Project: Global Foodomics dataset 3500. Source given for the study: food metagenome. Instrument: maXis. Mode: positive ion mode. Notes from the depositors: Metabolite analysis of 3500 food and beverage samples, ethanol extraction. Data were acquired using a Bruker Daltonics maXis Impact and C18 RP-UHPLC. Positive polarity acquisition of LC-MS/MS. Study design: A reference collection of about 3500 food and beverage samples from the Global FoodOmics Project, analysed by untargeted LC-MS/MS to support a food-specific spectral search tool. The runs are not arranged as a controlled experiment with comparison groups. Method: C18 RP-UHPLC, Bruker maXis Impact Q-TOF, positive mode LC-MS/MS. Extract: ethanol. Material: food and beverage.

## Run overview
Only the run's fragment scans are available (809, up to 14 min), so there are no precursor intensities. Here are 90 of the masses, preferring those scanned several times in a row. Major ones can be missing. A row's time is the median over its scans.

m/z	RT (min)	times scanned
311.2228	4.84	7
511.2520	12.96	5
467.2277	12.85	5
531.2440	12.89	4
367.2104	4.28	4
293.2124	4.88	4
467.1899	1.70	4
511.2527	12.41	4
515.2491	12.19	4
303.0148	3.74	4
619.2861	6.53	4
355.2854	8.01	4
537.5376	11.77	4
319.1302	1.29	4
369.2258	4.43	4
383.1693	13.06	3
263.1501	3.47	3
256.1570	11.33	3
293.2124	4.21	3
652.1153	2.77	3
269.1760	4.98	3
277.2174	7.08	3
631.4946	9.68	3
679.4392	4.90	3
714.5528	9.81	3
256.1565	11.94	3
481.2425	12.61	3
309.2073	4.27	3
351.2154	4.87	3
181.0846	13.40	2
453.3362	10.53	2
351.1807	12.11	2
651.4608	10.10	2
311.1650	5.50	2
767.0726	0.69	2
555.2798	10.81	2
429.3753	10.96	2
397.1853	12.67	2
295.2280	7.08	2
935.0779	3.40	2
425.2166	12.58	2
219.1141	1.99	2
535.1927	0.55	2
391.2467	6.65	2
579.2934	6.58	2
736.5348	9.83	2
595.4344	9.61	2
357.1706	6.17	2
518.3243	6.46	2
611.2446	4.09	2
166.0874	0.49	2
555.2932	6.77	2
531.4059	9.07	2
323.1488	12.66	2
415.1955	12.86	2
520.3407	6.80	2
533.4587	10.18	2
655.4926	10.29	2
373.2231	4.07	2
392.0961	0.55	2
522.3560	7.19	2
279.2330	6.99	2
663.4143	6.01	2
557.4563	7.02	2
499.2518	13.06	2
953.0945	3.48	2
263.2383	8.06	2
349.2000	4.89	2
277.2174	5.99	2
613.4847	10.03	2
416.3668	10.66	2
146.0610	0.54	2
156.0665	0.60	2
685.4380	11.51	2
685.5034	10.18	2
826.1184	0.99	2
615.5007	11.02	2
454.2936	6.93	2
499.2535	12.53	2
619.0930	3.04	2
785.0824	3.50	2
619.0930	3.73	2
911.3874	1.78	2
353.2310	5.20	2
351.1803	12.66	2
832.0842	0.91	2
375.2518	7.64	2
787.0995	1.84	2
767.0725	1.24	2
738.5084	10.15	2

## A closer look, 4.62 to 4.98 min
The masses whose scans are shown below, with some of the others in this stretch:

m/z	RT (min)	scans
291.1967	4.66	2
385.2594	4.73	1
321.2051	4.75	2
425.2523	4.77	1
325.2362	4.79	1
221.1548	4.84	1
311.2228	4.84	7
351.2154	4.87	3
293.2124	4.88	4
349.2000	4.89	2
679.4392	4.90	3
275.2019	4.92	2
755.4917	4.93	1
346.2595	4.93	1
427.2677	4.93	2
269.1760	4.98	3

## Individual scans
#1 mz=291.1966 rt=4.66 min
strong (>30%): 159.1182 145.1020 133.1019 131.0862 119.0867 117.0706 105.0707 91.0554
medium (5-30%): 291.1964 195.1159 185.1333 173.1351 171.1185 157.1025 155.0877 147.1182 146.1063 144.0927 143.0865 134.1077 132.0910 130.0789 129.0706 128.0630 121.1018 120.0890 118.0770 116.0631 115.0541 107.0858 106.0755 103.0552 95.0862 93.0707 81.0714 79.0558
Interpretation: Composition C18H27O3+; not identified further. Confidence 1.00.
Peak formulas, by exact mass: 79.0558: C6H7+; 81.0714: C6H9+; 91.0554: C7H7+; 93.0707: C7H9+; 95.0862: C7H11+; 103.0552: C8H7+; 105.0707: C8H9+; 107.0858: C8H11+; 116.0631: C9H8+•; 117.0706: C9H9+; 119.0867: C9H11+; 121.1018: C9H13+; 128.0630: C10H8+•; 129.0706: C10H9+; 130.0789: C10H10+•; 131.0862: C10H11+; 133.1019: C10H13+; 143.0865: C11H11+; 145.1020: C11H13+; 147.1182: C11H15+; 155.0877: C12H11+; 157.1025: C12H13+; 159.1182: C12H15+; 171.1185: C13H15+; 185.1333: C14H17+; 291.1964: precursor

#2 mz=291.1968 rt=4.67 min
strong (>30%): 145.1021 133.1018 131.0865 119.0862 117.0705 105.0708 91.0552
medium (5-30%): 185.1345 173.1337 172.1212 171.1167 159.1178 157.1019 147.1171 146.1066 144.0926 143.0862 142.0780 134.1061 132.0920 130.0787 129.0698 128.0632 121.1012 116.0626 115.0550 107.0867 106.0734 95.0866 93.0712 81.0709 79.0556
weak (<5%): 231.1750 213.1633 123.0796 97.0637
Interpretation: Composition C18H27O3+; not identified further. Confidence 1.00.
Peak formulas, by exact mass: 79.0556: C6H7+; 81.0709: C6H9+; 91.0552: C7H7+; 93.0712: C7H9+; 95.0866: C7H11+; 105.0708: C8H9+; 107.0867: C8H11+; 115.0550: C9H7+; 117.0705: C9H9+; 119.0862: C9H11+; 121.1012: C9H13+; 130.0787: C10H10+•; 131.0865: C10H11+; 133.1018: C10H13+; 143.0862: C11H11+; 145.1021: C11H13+; 147.1171: C11H15+; 157.1019: C12H13+; 159.1178: C12H15+; 173.1337: C13H17+; 185.1345: C14H17+; 231.1750: C16H23O+ (C2H4O2 lost)

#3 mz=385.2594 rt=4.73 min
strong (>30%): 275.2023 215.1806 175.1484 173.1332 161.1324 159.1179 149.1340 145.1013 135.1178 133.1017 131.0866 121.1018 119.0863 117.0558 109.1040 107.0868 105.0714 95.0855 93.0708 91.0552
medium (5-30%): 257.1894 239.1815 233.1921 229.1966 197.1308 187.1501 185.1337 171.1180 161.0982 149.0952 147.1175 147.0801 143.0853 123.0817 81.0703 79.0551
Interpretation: Ion formula probably C21H37O6+. Confidence 0.54.
Peak formulas, by exact mass: 79.0551: C6H7+; 81.0703: C6H9+; 91.0552: C7H7+; 93.0708: C7H9+; 95.0855: C7H11+; 105.0714: C8H9+; 107.0868: C8H11+; 117.0558: C5H9O3+; 119.0863: C9H11+; 121.1018: C9H13+; 131.0866: C10H11+; 133.1017: C10H13+; 135.1178: C10H15+; 147.1175: C11H15+; 149.1340: C11H17+; 159.1179: C12H15+; 161.0982: C11H13O+; 171.1180: C13H15+; 173.1332: C13H17+; 185.1337: C14H17+; 187.1501: C14H19+; 233.1921: C16H25O+; 239.1815: C18H23+; 275.2023: C18H27O2+

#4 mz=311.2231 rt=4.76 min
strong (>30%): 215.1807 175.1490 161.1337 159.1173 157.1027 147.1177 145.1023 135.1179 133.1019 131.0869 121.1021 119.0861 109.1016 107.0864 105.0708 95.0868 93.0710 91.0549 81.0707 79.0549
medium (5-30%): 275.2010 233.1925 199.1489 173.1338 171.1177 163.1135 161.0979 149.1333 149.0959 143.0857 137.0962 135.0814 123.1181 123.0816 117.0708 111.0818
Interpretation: Likely formula C18H30O4 ([M+H]+, ion C18H31O4+). Confidence 0.73.
Peak formulas, by exact mass: 79.0549: C6H7+; 81.0707: C6H9+; 91.0549: C7H7+; 93.0710: C7H9+; 95.0868: C7H11+; 105.0708: C8H9+; 107.0864: C8H11+; 109.1016: C8H13+; 111.0818: C7H11O+; 117.0708: C9H9+; 119.0861: C9H11+; 121.1021: C9H13+; 123.1181: C9H15+; 131.0869: C10H11+; 133.1019: C10H13+; 135.0814: C9H11O+; 135.1179: C10H15+; 137.0962: C9H13O+; 145.1023: C11H13+; 147.1177: C11H15+; 149.1333: C11H17+; 157.1027: C12H13+; 159.1173: C12H15+; 161.0979: C11H13O+; 161.1337: C12H17+; 163.1135: C11H15O+; 171.1177: C13H15+; 175.1490: C13H19+; 199.1489: C15H19+; 215.1807: C16H23+; 233.1925: C16H25O+ (C2H6O3 lost); 275.2010: C18H27O2+ (2 H2O lost)

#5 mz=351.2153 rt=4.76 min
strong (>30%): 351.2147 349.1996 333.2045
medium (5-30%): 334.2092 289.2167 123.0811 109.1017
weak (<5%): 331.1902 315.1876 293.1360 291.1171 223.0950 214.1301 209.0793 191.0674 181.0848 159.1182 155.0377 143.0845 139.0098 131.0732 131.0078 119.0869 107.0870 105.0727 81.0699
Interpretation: Ion formula probably C18H32NaO5+. Confidence 0.52.
Peak formulas, by exact mass: 81.0699: C6H9+; 107.0870: C8H11+; 109.1017: C8H13+; 119.0869: C9H11+; 159.1182: C12H15+; 181.0848: C8H14NaO3+; 209.0793: C9H14NaO4+; 223.0950: C10H16NaO4+; 289.2167: C17H30NaO2+ (CH2O3 lost); 333.2045: C18H30NaO4+ (H2O lost); 351.2147: precursor

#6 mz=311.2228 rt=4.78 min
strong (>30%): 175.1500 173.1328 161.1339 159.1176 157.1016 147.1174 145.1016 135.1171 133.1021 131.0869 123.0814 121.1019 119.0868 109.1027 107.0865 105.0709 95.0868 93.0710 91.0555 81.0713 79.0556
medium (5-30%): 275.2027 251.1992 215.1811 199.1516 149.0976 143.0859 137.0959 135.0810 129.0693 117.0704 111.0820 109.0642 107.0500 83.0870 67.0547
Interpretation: Likely formula C18H30O4 ([M+H]+, ion C18H31O4+). Confidence 0.73.
Peak formulas, by exact mass: 67.0547: C5H7+; 79.0556: C6H7+; 81.0713: C6H9+; 83.0870: C6H11+; 91.0555: C7H7+; 93.0710: C7H9+; 95.0868: C7H11+; 105.0709: C8H9+; 107.0500: C7H7O+; 107.0865: C8H11+; 109.1027: C8H13+; 111.0820: C7H11O+; 117.0704: C9H9+; 119.0868: C9H11+; 121.1019: C9H13+; 131.0869: C10H11+; 133.1021: C10H13+; 135.0810: C9H11O+; 135.1171: C10H15+; 143.0859: C11H11+; 145.1016: C11H13+; 147.1174: C11H15+; 149.0976: C10H13O+; 157.1016: C12H13+; 159.1176: C12H15+; 161.1339: C12H17+; 175.1500: C13H19+; 215.1811: C16H23+; 275.2027: C18H27O2+ (2 H2O lost)

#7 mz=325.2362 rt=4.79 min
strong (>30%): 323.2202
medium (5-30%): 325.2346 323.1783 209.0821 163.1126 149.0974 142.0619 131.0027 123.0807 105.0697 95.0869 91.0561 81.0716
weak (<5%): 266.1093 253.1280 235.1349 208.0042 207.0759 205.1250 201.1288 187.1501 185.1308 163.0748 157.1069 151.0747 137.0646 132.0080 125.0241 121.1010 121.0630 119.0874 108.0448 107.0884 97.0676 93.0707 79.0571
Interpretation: Low-mass fragments fit 142.0619 C5H8N3O2+, 95.0869 C7H11+. Formula: undetermined. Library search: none.

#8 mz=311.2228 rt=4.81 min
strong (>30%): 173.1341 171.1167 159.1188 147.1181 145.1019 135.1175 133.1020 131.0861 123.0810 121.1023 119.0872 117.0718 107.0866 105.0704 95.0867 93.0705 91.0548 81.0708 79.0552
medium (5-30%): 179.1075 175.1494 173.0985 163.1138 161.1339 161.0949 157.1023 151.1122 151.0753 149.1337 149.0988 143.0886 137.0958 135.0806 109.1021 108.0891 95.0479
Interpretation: Likely formula C18H30O4 ([M+H]+, ion C18H31O4+). Confidence 0.72.
Peak formulas, by exact mass: 79.0552: C6H7+; 81.0708: C6H9+; 91.0548: C7H7+; 93.0705: C7H9+; 95.0867: C7H11+; 105.0704: C8H9+; 107.0866: C8H11+; 109.1021: C8H13+; 117.0718: C9H9+; 119.0872: C9H11+; 121.1023: C9H13+; 131.0861: C10H11+; 133.1020: C10H13+; 135.0806: C9H11O+; 135.1175: C10H15+; 145.1019: C11H13+; 147.1181: C11H15+; 149.1337: C11H17+; 151.1122: C10H15O+; 157.1023: C12H13+; 159.1188: C12H15+; 161.1339: C12H17+; 163.1138: C11H15O+; 175.1494: C13H19+; 179.1075: C11H15O2+

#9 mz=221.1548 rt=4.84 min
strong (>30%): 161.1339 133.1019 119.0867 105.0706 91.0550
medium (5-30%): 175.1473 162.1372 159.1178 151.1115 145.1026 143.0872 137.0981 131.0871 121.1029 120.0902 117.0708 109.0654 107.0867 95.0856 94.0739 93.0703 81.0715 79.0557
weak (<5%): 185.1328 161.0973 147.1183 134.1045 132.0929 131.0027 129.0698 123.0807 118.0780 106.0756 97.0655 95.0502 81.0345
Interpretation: Composition C14H21O2+; not identified further. Confidence 1.00.
Ranked candidates for C14H20O2 [M+H]+: 11% C=C1CCC=C(C)CCC2CC(=O)OCC12; 6% C=C1CCCC2(C)CC3OC(=O)CC3CC12; 83% none of these
Peak formulas, by exact mass: 79.0557: C6H7+; 81.0715: C6H9+; 91.0550: C7H7+; 93.0703: C7H9+; 95.0856: C7H11+; 105.0706: C8H9+; 107.0867: C8H11+; 109.0654: C7H9O+; 117.0708: C9H9+; 119.0867: C9H11+; 121.1029: C9H13+; 131.0871: C10H11+ (C4H10O2 lost); 133.1019: C10H13+ (C4H8O2 lost); 137.0981: C9H13O+ (C5H8O lost); 143.0872: C11H11+; 145.1026: C11H13+ (C3H8O2 lost); 159.1178: C12H15+ (C2H6O2 lost); 161.0973: C11H13O+ (C3H8O lost); 161.1339: C12H17+ (C2H4O2 lost); 185.1328: C14H17+ (2 H2O lost)

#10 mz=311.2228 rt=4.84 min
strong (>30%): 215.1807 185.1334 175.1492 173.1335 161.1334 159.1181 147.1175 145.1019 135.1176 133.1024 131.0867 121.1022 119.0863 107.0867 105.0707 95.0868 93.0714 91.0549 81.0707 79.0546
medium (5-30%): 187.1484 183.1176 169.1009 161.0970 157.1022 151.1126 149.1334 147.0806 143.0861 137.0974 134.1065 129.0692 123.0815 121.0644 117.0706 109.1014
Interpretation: Likely formula C18H30O4 ([M+H]+, ion C18H31O4+). Confidence 0.72.
Peak formulas, by exact mass: 79.0546: C6H7+; 81.0707: C6H9+; 91.0549: C7H7+; 93.0714: C7H9+; 95.0868: C7H11+; 105.0707: C8H9+; 107.0867: C8H11+; 109.1014: C8H13+; 117.0706: C9H9+; 119.0863: C9H11+; 121.1022: C9H13+; 131.0867: C10H11+; 133.1024: C10H13+; 135.1176: C10H15+; 137.0974: C9H13O+; 143.0861: C11H11+; 145.1019: C11H13+; 147.0806: C10H11O+; 147.1175: C11H15+; 149.1334: C11H17+; 151.1126: C10H15O+; 157.1022: C12H13+; 159.1181: C12H15+; 161.0970: C11H13O+; 161.1334: C12H17+; 175.1492: C13H19+; 215.1807: C16H23+

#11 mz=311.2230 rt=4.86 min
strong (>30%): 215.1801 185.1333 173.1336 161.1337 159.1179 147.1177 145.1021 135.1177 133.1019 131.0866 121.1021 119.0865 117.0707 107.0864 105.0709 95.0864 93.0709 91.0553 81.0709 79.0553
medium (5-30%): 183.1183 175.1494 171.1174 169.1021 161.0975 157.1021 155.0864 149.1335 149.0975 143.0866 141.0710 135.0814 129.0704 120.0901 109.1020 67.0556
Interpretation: Likely formula C18H30O4 ([M+H]+, ion C18H31O4+). Confidence 0.72.
Peak formulas, by exact mass: 67.0556: C5H7+; 79.0553: C6H7+; 81.0709: C6H9+; 91.0553: C7H7+; 93.0709: C7H9+; 95.0864: C7H11+; 105.0709: C8H9+; 107.0864: C8H11+; 109.1020: C8H13+; 117.0707: C9H9+; 119.0865: C9H11+; 121.1021: C9H13+; 129.0704: C10H9+; 131.0866: C10H11+; 133.1019: C10H13+; 135.0814: C9H11O+; 135.1177: C10H15+; 141.0710: C11H9+; 143.0866: C11H11+; 145.1021: C11H13+; 147.1177: C11H15+; 149.0975: C10H13O+; 149.1335: C11H17+; 155.0864: C12H11+; 157.1021: C12H13+; 159.1179: C12H15+; 161.0975: C11H13O+; 161.1337: C12H17+; 169.1021: C13H13+; 171.1174: C13H15+; 175.1494: C13H19+; 215.1801: C16H23+

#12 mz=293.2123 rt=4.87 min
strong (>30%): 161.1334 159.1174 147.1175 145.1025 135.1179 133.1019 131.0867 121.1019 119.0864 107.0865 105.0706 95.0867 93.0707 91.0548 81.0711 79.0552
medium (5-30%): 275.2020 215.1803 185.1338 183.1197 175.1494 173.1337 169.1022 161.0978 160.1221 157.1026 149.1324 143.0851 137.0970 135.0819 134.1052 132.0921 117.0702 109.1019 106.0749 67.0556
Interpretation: Comes out with scan 4, and together they fit one molecule, C18H30O4, as [M+H]+ there and [M+H-H2O]+ here. So this ion is probably C18H29O3+.
Peak formulas, by exact mass: 67.0556: C5H7+; 79.0552: C6H7+; 81.0711: C6H9+; 91.0548: C7H7+; 93.0707: C7H9+; 95.0867: C7H11+; 105.0706: C8H9+; 107.0865: C8H11+; 109.1019: C8H13+; 117.0702: C9H9+; 119.0864: C9H11+; 121.1019: C9H13+; 131.0867: C10H11+; 133.1019: C10H13+; 135.0819: C9H11O+; 135.1179: C10H15+; 137.0970: C9H13O+; 145.1025: C11H13+; 147.1175: C11H15+; 157.1026: C12H13+; 159.1174: C12H15+; 161.0978: C11H13O+; 161.1334: C12H17+; 173.1337: C13H17+; 175.1494: C13H19+; 215.1803: C16H23+ (C2H6O3 lost); 275.2020: C18H27O2+ (H2O lost)

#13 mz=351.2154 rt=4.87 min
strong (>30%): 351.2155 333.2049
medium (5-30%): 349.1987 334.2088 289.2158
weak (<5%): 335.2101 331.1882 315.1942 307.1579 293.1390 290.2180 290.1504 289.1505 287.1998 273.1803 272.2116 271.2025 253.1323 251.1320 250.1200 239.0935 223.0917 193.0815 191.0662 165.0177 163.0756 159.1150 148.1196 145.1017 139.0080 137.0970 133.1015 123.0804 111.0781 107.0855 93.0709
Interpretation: Ion formula probably C18H32NaO5+. Confidence 0.52.
Peak formulas, by exact mass: 289.2158: C17H30NaO2+ (CH2O3 lost); 333.2049: C18H30NaO4+ (H2O lost); 351.2155: precursor

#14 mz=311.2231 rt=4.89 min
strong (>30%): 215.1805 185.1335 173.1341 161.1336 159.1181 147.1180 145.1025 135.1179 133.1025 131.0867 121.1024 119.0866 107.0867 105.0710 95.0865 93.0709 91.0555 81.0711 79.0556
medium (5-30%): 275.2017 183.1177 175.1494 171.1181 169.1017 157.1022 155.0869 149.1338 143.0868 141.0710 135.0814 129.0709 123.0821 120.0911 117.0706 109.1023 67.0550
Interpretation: Likely formula C18H30O4 ([M+H]+, ion C18H31O4+). Confidence 0.72.
Peak formulas, by exact mass: 67.0550: C5H7+; 79.0556: C6H7+; 81.0711: C6H9+; 91.0555: C7H7+; 93.0709: C7H9+; 95.0865: C7H11+; 105.0710: C8H9+; 107.0867: C8H11+; 109.1023: C8H13+; 117.0706: C9H9+; 119.0866: C9H11+; 121.1024: C9H13+; 129.0709: C10H9+; 131.0867: C10H11+; 133.1025: C10H13+; 135.0814: C9H11O+; 135.1179: C10H15+; 141.0710: C11H9+; 143.0868: C11H11+; 145.1025: C11H13+; 147.1180: C11H15+; 149.1338: C11H17+; 155.0869: C12H11+; 157.1022: C12H13+; 159.1181: C12H15+; 161.1336: C12H17+; 169.1017: C13H13+; 171.1181: C13H15+; 175.1494: C13H19+; 215.1805: C16H23+; 275.2017: C18H27O2+ (2 H2O lost)

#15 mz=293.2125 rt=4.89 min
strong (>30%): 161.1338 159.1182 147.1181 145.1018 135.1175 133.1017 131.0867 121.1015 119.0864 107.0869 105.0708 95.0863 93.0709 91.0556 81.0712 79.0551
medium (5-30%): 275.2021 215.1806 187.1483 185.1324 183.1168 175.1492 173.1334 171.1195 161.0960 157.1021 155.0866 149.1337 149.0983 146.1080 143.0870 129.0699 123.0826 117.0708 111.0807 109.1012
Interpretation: Appears at about the same time as scan 4, and the two masses fit one molecule, C18H30O4, as [M+H]+ there and [M+H-H2O]+ here. The ion is then C18H29O3+.
Peak formulas, by exact mass: 79.0551: C6H7+; 81.0712: C6H9+; 91.0556: C7H7+; 93.0709: C7H9+; 95.0863: C7H11+; 105.0708: C8H9+; 107.0869: C8H11+; 109.1012: C8H13+; 111.0807: C7H11O+; 117.0708: C9H9+; 119.0864: C9H11+; 121.1015: C9H13+; 131.0867: C10H11+; 133.1017: C10H13+; 135.1175: C10H15+; 143.0870: C11H11+; 145.1018: C11H13+; 147.1181: C11H15+; 149.0983: C10H13O+; 149.1337: C11H17+; 155.0866: C12H11+; 157.1021: C12H13+; 159.1182: C12H15+; 161.1338: C12H17+; 173.1334: C13H17+; 175.1492: C13H19+; 215.1806: C16H23+ (C2H6O3 lost); 275.2021: C18H27O2+ (H2O lost)

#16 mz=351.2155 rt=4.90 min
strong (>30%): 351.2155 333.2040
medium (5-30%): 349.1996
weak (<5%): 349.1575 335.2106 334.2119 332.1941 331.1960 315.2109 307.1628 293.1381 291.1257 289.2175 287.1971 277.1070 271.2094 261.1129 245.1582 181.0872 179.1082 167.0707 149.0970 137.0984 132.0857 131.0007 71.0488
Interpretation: Ion formula probably C18H32NaO5+. A better scan would help confirm this.

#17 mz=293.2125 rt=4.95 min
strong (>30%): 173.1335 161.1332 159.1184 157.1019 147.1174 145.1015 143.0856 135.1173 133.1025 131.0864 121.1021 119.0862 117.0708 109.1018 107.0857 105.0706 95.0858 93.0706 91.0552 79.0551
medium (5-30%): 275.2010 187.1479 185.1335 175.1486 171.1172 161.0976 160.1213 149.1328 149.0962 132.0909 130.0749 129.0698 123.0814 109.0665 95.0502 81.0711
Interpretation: Comes out with scan 4, and the two masses fit one molecule, C18H30O4, as [M+H]+ there and [M+H-H2O]+ here. So this ion is probably C18H29O3+.
Peak formulas, by exact mass: 79.0551: C6H7+; 81.0711: C6H9+; 91.0552: C7H7+; 93.0706: C7H9+; 95.0502: C6H7O+; 95.0858: C7H11+; 105.0706: C8H9+; 107.0857: C8H11+; 109.0665: C7H9O+; 109.1018: C8H13+; 117.0708: C9H9+; 119.0862: C9H11+; 121.1021: C9H13+; 131.0864: C10H11+; 133.1025: C10H13+; 135.1173: C10H15+; 145.1015: C11H13+; 147.1174: C11H15+; 149.1328: C11H17+; 157.1019: C12H13+; 159.1184: C12H15+; 161.0976: C11H13O+; 161.1332: C12H17+; 173.1335: C13H17+; 175.1486: C13H19+

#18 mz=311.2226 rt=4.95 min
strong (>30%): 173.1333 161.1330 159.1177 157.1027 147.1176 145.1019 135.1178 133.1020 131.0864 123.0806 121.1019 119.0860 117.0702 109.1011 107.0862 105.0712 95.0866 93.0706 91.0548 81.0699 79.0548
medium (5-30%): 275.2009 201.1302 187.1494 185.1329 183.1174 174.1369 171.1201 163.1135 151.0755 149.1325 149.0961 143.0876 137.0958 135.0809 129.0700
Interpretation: Likely formula C18H30O4 ([M+H]+, ion C18H31O4+). Confidence 0.73.
Peak formulas, by exact mass: 79.0548: C6H7+; 81.0699: C6H9+; 91.0548: C7H7+; 93.0706: C7H9+; 95.0866: C7H11+; 105.0712: C8H9+; 107.0862: C8H11+; 109.1011: C8H13+; 117.0702: C9H9+; 119.0860: C9H11+; 121.1019: C9H13+; 129.0700: C10H9+; 131.0864: C10H11+; 133.1020: C10H13+; 135.0809: C9H11O+; 135.1178: C10H15+; 143.0876: C11H11+; 145.1019: C11H13+; 147.1176: C11H15+; 157.1027: C12H13+; 159.1177: C12H15+; 161.1330: C12H17+; 163.1135: C11H15O+

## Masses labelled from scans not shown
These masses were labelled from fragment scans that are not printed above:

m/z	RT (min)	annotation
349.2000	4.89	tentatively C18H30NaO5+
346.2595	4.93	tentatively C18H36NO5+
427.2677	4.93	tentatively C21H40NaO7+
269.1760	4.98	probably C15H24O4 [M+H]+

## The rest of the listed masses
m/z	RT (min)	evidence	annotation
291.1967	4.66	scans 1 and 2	C18H27O3+
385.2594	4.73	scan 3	tentatively C21H37O6+
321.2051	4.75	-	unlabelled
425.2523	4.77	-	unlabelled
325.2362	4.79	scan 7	unlabelled
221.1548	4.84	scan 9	C14H21O2+
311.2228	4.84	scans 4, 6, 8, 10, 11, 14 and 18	probably C18H30O4 [M+H]+
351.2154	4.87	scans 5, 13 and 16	tentatively C18H32NaO5+
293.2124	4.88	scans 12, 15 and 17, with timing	probably [M+H-H2O]+ of the molecule that gives 311.2228 (C18H30O4)
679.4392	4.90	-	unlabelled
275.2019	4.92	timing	probably [M+H-2H2O]+ of the molecule that gives 311.2228 (C18H30O4)
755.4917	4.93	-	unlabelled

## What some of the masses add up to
- At 4.84 min, 3 masses probably come from one molecule, C18H30O4: 311.2228 [M+H]+, 293.2124 [M+H-H2O]+ and 275.2019 [M+H-2H2O]+.